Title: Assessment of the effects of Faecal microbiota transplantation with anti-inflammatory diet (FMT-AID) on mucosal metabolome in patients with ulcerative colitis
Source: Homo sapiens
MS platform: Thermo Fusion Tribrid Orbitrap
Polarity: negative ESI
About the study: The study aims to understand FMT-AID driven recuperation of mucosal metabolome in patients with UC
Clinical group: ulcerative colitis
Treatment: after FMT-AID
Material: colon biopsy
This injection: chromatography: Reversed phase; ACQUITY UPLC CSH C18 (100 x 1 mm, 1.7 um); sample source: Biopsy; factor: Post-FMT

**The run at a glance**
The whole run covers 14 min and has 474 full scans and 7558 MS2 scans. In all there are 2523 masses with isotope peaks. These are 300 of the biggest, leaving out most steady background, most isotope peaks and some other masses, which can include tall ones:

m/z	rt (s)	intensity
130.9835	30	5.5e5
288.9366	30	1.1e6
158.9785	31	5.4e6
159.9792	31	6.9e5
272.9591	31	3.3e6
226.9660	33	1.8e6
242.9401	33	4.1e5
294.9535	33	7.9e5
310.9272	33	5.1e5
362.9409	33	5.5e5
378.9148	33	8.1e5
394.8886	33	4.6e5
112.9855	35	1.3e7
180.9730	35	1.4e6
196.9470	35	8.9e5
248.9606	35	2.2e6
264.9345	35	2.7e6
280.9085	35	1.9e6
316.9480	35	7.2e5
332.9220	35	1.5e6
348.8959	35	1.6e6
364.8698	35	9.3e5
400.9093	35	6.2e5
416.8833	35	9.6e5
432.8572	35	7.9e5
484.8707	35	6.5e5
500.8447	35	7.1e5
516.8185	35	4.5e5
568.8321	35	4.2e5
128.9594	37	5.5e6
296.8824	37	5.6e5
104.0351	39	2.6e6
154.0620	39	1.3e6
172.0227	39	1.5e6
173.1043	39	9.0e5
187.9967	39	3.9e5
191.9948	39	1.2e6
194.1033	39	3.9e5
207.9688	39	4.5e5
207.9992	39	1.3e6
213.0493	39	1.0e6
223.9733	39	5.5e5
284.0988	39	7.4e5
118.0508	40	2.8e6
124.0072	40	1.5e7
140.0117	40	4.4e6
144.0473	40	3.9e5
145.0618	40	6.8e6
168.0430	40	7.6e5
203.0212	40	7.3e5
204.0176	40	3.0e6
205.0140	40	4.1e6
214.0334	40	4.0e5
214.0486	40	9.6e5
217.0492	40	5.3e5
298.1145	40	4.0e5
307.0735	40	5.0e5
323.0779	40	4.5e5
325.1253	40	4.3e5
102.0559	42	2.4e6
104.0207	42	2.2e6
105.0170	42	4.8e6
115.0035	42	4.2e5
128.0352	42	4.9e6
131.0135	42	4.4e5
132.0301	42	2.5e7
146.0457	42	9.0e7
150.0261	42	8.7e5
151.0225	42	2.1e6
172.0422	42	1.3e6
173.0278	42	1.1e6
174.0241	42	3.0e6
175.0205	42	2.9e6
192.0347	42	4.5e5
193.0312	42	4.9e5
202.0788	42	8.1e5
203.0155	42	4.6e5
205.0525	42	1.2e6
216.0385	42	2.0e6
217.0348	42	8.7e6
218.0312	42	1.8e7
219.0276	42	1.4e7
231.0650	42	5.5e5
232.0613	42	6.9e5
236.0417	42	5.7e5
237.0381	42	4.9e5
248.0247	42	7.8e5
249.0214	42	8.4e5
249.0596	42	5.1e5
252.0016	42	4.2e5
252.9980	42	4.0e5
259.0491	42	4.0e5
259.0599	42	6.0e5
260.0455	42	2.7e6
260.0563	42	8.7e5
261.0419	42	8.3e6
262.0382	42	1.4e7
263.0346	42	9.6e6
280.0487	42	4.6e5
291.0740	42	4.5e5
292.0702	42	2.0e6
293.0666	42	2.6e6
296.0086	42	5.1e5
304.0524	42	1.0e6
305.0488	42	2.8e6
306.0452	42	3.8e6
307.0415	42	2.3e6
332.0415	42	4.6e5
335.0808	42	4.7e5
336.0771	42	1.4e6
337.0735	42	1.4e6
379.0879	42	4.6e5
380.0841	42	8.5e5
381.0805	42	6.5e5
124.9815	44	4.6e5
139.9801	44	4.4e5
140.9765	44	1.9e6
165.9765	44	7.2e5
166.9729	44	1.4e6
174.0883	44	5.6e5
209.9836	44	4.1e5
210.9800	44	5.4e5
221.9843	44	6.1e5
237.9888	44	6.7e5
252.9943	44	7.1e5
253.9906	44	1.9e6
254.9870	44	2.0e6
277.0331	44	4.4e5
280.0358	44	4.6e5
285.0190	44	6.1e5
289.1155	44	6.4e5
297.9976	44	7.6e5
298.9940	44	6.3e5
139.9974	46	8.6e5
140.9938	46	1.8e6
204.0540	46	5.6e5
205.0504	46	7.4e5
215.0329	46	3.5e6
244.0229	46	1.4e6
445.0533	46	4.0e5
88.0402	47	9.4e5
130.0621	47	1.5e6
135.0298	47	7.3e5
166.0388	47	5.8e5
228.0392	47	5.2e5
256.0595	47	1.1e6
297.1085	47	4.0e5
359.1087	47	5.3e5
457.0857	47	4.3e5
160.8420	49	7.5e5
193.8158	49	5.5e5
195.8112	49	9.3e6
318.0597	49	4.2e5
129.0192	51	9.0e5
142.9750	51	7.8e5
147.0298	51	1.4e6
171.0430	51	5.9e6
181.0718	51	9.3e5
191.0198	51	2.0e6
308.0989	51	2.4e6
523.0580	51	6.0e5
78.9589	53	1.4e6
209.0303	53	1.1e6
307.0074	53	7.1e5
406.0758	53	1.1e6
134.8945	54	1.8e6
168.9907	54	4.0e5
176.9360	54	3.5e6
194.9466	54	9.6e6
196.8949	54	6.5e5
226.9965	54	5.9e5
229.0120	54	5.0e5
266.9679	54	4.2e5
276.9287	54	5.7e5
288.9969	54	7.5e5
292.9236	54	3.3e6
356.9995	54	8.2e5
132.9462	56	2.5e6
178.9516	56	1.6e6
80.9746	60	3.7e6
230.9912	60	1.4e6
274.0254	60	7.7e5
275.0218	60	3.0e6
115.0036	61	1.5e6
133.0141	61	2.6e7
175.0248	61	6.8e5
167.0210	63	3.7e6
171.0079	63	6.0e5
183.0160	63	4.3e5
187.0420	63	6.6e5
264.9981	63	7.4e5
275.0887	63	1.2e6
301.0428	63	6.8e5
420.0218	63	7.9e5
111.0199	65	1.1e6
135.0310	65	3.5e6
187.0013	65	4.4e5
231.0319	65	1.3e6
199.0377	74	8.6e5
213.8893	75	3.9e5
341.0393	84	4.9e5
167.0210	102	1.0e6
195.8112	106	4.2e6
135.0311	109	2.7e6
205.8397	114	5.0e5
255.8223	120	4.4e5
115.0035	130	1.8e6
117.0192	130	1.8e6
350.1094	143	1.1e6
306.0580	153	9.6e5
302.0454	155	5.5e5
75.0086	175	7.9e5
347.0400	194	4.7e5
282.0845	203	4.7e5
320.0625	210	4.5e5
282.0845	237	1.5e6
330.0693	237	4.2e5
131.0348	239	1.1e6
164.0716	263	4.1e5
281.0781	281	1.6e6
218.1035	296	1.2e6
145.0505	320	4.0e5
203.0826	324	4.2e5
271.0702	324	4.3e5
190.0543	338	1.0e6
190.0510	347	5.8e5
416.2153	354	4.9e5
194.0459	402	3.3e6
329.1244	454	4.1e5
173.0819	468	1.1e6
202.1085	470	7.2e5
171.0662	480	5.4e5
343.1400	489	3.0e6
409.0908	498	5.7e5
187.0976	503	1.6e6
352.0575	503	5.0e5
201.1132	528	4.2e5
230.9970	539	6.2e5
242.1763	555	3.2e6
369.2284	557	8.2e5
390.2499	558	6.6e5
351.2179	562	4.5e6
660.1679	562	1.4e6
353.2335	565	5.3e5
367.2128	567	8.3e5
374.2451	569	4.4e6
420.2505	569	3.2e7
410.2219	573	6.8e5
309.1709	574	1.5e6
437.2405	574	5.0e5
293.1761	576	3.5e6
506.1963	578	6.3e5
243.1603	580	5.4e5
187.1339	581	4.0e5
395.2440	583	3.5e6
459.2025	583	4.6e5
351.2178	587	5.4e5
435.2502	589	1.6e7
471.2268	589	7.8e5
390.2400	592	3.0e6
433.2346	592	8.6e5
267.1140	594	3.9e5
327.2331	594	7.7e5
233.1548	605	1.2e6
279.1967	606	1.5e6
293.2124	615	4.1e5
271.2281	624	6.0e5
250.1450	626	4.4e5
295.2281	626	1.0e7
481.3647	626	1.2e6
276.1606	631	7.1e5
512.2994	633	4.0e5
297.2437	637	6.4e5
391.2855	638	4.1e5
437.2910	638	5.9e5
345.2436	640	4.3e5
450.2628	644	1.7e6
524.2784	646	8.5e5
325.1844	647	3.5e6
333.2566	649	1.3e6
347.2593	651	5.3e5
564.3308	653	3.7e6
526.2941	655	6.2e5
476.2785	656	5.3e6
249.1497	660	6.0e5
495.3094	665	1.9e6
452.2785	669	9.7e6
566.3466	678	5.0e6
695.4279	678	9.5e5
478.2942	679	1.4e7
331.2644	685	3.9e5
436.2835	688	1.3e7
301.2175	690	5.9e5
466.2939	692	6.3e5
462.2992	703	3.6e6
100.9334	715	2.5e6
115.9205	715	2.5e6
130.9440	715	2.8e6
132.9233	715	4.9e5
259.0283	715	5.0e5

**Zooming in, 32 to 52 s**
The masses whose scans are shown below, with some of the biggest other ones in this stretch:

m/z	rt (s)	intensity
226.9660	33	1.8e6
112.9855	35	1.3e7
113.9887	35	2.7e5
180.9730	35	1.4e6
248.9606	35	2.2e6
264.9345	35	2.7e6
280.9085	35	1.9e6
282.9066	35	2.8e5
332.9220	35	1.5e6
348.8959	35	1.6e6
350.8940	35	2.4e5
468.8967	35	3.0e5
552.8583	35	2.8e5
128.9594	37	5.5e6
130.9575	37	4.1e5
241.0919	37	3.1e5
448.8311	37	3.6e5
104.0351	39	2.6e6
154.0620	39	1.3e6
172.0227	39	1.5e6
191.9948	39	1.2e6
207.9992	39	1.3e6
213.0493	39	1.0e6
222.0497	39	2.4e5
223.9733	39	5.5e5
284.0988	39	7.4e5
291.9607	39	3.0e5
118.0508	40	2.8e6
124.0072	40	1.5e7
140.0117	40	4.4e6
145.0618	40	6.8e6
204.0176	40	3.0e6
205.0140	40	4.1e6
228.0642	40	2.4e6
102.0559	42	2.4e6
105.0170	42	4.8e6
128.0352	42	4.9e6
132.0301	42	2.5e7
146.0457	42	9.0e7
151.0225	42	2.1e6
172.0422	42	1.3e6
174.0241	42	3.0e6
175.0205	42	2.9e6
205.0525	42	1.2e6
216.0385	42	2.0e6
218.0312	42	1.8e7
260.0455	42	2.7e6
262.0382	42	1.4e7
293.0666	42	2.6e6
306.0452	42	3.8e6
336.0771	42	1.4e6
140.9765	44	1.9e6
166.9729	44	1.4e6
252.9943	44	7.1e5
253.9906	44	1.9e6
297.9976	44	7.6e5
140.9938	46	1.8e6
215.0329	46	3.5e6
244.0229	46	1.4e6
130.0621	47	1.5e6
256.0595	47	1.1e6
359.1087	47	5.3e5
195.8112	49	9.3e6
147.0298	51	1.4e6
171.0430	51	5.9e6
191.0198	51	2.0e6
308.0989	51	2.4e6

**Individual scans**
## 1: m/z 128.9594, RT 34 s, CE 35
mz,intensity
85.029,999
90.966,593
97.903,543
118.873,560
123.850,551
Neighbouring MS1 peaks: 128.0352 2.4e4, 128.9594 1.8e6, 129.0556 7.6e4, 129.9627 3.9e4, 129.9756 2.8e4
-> Reads as inorganic or metal-containing ion.

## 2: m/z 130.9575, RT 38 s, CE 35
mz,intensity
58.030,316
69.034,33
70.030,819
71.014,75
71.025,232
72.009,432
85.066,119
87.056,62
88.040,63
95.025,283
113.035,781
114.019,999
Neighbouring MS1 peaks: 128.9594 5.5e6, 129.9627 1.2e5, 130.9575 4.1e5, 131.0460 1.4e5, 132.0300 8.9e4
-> Unknown.

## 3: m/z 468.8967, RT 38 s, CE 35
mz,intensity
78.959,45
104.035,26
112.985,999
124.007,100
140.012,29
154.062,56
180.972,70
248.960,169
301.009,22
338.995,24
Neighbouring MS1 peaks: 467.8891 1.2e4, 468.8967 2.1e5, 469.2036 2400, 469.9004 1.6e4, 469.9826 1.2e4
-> Likely salt cluster ion: C7H3O10F6Na3K-.

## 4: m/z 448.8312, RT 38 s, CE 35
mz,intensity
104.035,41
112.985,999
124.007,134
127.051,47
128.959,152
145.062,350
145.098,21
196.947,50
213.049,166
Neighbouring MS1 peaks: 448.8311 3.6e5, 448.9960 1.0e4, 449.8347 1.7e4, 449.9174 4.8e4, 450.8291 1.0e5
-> Reads as inorganic or metal-containing ion. This scan alone may not settle the call.

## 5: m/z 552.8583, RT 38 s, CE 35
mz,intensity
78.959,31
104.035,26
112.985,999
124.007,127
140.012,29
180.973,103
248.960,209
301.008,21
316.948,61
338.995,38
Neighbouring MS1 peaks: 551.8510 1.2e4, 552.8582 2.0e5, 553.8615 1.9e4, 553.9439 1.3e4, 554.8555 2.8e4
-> Reads as inorganic or metal-containing ion.

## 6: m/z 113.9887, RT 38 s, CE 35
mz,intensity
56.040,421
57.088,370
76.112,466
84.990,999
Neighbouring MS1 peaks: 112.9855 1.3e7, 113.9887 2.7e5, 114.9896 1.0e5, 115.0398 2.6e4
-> Best ion formula, uncertain: C2F3O2-. The selected precursor is its M+1 isotope peak.

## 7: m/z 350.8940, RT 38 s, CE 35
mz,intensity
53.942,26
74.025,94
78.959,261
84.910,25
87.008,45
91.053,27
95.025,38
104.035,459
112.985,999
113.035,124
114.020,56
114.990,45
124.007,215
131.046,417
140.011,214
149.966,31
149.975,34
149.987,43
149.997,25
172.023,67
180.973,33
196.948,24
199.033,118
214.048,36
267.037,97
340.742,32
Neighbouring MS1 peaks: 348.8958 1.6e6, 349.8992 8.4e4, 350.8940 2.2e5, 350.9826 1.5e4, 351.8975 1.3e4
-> Unknown.

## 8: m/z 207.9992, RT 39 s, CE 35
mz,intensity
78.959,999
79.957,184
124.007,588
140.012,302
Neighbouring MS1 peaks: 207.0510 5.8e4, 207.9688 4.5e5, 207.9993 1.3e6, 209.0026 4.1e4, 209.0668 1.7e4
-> [M-H+HCOONa]- of C2H8NO4P, probably Ethanolamine phosphate, NCCOP(=O)(O)O. Another ion of the same compound would help confirm this.
Peak formulas, by exact mass: 78.959 O3P- metaphosphate | 140.012 C2H7NO4P- phosphoethanolamine

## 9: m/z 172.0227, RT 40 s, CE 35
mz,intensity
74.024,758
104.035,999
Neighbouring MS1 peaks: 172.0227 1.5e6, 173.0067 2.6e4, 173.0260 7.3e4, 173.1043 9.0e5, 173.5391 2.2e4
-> Tentatively SERINE, NC(CO)C(=O)O (C3H7NO3, [M-H+HCOONa]-). Another ion of the same compound would help confirm this.
Peak formulas, by exact mass: 74.024 C2H4NO2- | 104.035 C3H6NO3-

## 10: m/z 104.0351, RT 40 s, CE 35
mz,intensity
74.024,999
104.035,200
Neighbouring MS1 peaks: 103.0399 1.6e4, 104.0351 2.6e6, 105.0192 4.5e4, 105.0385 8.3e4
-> Elutes with scan 9, and together they fit one molecule, C3H7NO3, as [M-H+HCOONa]- there and [M-H]- here. Best structure, with high confidence: SERINE, NC(CO)C(=O)O (C3H7NO3, [M-H]-). Class: Carboxylic acids and derivatives.
Possible structures for C3H7NO3 [M-H]- (probability): SERINE, NC(CO)C(=O)O: 91% | none of these: 9%
Peak formulas, by exact mass: 74.024 C2H4NO2- glycinate | 104.035 precursor

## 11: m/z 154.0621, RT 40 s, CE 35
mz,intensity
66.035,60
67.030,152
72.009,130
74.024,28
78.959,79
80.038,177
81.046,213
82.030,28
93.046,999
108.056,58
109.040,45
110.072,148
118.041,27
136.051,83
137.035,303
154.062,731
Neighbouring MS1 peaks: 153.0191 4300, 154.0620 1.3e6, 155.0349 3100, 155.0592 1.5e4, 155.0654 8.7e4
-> histidine, C6H9N3O2, [M-H]-, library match (level 2). SMILES NC(Cc1cnc[nH]1)C(=O)O.
Peak formulas, by exact mass: 66.035 C4H4N- | 67.030 C3H3N2- | 72.009 C2H2NO2- | 74.024 C2H4NO2- glycinate | 80.038 C4H4N2-• | 81.046 C4H5N2- | 93.046 C5H5N2- | 108.056 C5H6N3- | 109.040 C5H5N2O- | 110.072 C5H8N3- | 118.041 C6H4N3- | 136.051 C6H6N3O- | 137.035 C6H5N2O2- | 154.062 precursor

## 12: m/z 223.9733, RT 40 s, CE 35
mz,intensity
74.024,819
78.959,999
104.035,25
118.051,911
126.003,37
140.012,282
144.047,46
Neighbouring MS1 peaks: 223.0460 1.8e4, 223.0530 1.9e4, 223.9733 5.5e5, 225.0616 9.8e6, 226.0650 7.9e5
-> Reads as inorganic or metal-containing ion. This scan alone may not settle the call.

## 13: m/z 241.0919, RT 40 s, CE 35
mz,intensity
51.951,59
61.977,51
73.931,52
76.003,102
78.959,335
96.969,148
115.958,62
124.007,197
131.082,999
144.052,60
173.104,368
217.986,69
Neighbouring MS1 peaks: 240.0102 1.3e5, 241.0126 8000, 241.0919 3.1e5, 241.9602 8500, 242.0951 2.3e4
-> [M-H+HCOONa]- of C6H14N4O2; a weak lead is Arginine, NC(N)=NCCCC(N)C(=O)O or something close to it. Class: Carboxylic acids and derivatives. Another ion of the same compound would help confirm this.
Peak formulas, by exact mass: 131.082 C5H11N2O2- | 173.104 C6H13N4O2-

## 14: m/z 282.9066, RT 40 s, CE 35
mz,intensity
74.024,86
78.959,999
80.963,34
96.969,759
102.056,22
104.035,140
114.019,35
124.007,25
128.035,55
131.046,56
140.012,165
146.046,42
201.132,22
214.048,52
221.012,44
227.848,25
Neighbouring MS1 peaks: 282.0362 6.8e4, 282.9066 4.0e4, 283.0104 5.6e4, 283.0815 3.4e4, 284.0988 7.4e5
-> Unassigned. The spectrum may be mixed.

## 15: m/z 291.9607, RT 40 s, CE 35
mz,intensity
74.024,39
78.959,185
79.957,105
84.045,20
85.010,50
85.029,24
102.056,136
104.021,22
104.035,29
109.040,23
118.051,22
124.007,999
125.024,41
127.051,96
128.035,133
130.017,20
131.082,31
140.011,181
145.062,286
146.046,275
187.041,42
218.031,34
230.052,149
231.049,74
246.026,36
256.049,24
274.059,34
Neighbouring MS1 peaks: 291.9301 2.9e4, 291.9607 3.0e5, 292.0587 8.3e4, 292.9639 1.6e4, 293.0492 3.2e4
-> Not annotated.

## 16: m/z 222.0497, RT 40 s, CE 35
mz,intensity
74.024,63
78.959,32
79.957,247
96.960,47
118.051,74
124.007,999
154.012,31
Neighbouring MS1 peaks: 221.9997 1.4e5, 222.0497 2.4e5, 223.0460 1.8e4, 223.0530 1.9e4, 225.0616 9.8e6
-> Appears at about the same time as scan 11, and together they fit one molecule, C6H9N3O2, as [M-H]- there and [M-H+HCOONa]- here. The ion is then C7H9N3NaO4-.

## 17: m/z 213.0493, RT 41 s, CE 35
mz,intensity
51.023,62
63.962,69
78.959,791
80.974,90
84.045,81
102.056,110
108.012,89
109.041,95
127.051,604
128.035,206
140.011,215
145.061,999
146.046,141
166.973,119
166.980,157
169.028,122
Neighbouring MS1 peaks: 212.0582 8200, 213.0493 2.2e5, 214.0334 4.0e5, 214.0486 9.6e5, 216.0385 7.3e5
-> [M-H+HCOONa]- of C5H10N2O3, probably Glutamine, NC(=O)CCC(N)C(=O)O. Class: Carboxylic acids and derivatives. Another ion of the same compound would help confirm this.
Peak formulas, by exact mass: 51.023 C4H3- | 84.045 C4H6NO- | 102.056 C4H8NO2- | 109.041 C5H5N2O- | 127.051 C5H7N2O2- | 128.035 C5H6NO3- | 140.011 C6H4O4-• | 145.061 C5H9N2O3- | 146.046 C5H8NO4-

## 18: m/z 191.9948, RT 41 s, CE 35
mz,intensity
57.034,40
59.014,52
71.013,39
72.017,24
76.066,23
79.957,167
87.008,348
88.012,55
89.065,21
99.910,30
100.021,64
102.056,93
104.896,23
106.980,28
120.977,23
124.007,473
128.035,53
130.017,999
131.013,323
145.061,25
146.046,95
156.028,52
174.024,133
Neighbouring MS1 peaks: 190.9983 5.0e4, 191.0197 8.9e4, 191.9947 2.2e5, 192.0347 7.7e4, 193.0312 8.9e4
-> Best ion formula, uncertain: C3H7NNaO5S-. Another ion of the same compound would help confirm this. Some main peaks are unassigned, so the spectrum may be mixed.

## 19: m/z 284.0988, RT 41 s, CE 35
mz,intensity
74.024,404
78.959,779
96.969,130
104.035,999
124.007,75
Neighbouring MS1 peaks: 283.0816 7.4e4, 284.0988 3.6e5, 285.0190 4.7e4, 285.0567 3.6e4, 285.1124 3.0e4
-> Best ion formula, uncertain: C9H18NO9-.
Possible structures for C9H19NO9 [M-H]- (probability): NC(CO)C(=O)OC(O)C(O)C(O)C(O)C(O)CO (in silico): 15% | none of these: 85%
Peak formulas, by exact mass: 74.024 C2H4NO2- | 104.035 C3H6NO3-

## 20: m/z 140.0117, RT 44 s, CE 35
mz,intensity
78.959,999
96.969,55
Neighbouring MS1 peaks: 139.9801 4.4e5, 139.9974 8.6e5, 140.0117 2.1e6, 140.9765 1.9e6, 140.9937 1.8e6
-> Appears at about the same time as scan 8, and together they fit one molecule, C2H8NO4P, as [M-H+HCOONa]- there and [M-H]- here. [M-H]- of C2H8NO4P, probably Ethanolamine phosphate, NCCOP(=O)(O)O.
Possible structures for C2H8NO4P [M-H]- (probability): Ethanolamine phosphate, NCCOP(=O)(O)O: 85% | none of these: 15%
Peak formulas, by exact mass: 78.959 O3P- metaphosphate | 96.969 H2O4P- dihydrogen phosphate

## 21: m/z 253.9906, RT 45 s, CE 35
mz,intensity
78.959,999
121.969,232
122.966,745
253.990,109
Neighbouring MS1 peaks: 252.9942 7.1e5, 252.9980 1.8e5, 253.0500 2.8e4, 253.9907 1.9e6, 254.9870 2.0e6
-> Reads as inorganic or metal-containing ion.

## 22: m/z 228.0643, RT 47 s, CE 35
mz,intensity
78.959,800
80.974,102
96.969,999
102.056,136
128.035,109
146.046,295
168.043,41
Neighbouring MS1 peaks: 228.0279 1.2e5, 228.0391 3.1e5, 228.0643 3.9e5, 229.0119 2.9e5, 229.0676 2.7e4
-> Ion C6H15NO6P-, likely [M-H]- of C6H16NO6P; structure open. The spectrum may be mixed.
Possible structures (probability): CN(C)CC(O)C(O)COP(=O)(O)O as [M-H]- (in silico): 9% | Demanyl phosphate, CN(C)CCOP(=O)(O)O as [M+CH3COO]-: 4% | 2-[bis(2-hydroxyethyl)amino]ethyl dihydrogen phosphate, O=P(O)(O)OCCN(CCO)CCO as [M-H]-: 4% | none of these: 83%
Peak formulas, by exact mass: 78.959 O3P- | 80.974 H2O3P- | 96.969 H2O4P- | 102.056 C4H8NO2- | 128.035 C5H6NO3- | 168.043 C4H11NO4P-

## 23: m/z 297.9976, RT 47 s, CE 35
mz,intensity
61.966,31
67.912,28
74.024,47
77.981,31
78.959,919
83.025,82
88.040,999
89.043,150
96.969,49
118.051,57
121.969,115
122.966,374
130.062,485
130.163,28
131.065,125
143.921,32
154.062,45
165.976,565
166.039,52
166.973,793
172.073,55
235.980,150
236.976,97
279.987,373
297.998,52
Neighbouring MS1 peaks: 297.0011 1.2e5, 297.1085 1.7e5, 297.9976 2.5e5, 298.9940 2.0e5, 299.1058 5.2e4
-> Losses from the precursor: H2O to 279.987.

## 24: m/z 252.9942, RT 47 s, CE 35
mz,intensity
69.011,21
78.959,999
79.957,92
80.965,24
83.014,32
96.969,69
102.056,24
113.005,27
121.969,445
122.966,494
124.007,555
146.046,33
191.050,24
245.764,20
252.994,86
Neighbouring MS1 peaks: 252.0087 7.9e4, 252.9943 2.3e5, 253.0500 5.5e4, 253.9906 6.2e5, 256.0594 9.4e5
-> Reads as inorganic or metal-containing ion.

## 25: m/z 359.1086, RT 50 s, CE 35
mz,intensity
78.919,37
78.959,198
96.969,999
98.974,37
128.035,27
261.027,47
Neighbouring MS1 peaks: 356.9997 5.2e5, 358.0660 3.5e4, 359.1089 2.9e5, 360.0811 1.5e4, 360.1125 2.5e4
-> No confident match or formula.

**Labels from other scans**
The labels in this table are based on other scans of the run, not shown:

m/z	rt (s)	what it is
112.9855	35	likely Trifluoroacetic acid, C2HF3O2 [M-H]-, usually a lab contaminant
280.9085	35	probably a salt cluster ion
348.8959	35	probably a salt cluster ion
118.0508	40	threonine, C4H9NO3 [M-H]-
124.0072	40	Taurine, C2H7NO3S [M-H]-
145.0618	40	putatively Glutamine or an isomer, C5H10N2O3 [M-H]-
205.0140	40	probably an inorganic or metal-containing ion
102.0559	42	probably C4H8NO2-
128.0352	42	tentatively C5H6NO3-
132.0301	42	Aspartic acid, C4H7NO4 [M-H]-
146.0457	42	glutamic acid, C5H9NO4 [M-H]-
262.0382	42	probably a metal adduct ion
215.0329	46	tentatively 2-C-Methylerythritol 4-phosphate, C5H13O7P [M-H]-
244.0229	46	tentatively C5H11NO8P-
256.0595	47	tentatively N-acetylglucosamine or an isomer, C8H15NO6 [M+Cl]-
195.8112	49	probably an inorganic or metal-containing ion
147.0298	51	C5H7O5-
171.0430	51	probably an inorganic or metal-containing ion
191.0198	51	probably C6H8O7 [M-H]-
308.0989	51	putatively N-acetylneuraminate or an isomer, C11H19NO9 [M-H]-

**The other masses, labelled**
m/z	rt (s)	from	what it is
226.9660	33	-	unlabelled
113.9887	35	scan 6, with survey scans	probably an isotope peak of 112.9855
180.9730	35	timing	probably [M-H+HCOONa]- of the molecule that gives 112.9855 (likely Trifluoroacetic acid), usually a lab contaminant
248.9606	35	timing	probably [2M+Na-2H]- of the molecule that gives 112.9855 (likely Trifluoroacetic acid), usually a lab contaminant
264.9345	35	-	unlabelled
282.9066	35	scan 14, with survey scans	probably an isotope peak of 280.9085
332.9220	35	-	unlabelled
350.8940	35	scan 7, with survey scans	probably an isotope peak of 348.8959
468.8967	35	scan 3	probably a salt cluster ion
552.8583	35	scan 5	probably an inorganic or metal-containing ion
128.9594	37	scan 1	probably an inorganic or metal-containing ion
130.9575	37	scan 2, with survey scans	probably an isotope peak of 128.9594
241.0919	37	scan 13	tentatively Arginine or an isomer, C6H14N4O2 [M-H+HCOONa]-
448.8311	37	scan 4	probably an inorganic or metal-containing ion
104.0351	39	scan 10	SERINE, C3H7NO3 [M-H]-
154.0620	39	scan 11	putatively histidine, C6H9N3O2 [M-H]-
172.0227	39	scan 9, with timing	probably [M-H+HCOONa]- of the molecule that gives 104.0351 (SERINE)
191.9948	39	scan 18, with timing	probably [M-H+HCOONa]- of the molecule that gives 124.0072 (Taurine)
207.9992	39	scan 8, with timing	probably [M-H+HCOONa]- of the molecule that gives 140.0117 (likely Ethanolamine phosphate)
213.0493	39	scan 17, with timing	probably [M-H+HCOONa]- of the molecule that gives 145.0618 (putatively Glutamine or an isomer)
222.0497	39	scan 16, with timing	probably [M-H+HCOONa]- of the molecule that gives 154.0620 (putatively histidine)
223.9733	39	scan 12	probably an inorganic or metal-containing ion
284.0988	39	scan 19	tentatively C9H18NO9-
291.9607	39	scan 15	unlabelled
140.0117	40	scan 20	likely Ethanolamine phosphate, C2H8NO4P [M-H]-
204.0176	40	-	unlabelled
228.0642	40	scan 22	probably C6H16NO6P [M-H]- (the spectrum may be mixed)
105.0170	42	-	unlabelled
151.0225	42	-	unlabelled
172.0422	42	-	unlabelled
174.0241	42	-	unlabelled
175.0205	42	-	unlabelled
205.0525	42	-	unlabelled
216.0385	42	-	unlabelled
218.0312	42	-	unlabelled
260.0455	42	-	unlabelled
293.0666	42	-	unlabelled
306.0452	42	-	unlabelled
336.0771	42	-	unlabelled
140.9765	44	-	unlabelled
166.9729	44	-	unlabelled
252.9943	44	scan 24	probably an inorganic or metal-containing ion
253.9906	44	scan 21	probably an inorganic or metal-containing ion
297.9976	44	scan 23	unlabelled
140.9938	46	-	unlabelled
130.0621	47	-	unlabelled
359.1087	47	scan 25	unlabelled

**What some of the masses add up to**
- At 35 s, 3 masses probably come from one molecule, likely Trifluoroacetic acid (C2HF3O2), usually a lab contaminant: 112.9855 [M-H]-, 180.9730 [M-H+HCOONa]- and 248.9606 [2M+Na-2H]-.
- At 39 s, 2 masses probably come from one molecule, SERINE (C3H7NO3): 104.0351 [M-H]- and 172.0227 [M-H+HCOONa]-.
- At 39 s, 2 masses probably come from one molecule, putatively histidine (C6H9N3O2): 154.0620 [M-H]- and 222.0497 [M-H+HCOONa]-.
- At 40 s, 2 masses probably come from one molecule, likely Ethanolamine phosphate (C2H8NO4P): 140.0117 [M-H]- and 207.9992 [M-H+HCOONa]-.
- At 40 s, 2 masses probably come from one molecule, Taurine (C2H7NO3S): 124.0072 [M-H]- and 191.9948 [M-H+HCOONa]-.
- At 40 s, 2 masses probably come from one molecule, putatively Glutamine or an isomer (C5H10N2O3): 145.0618 [M-H]- and 213.0493 [M-H+HCOONa]-.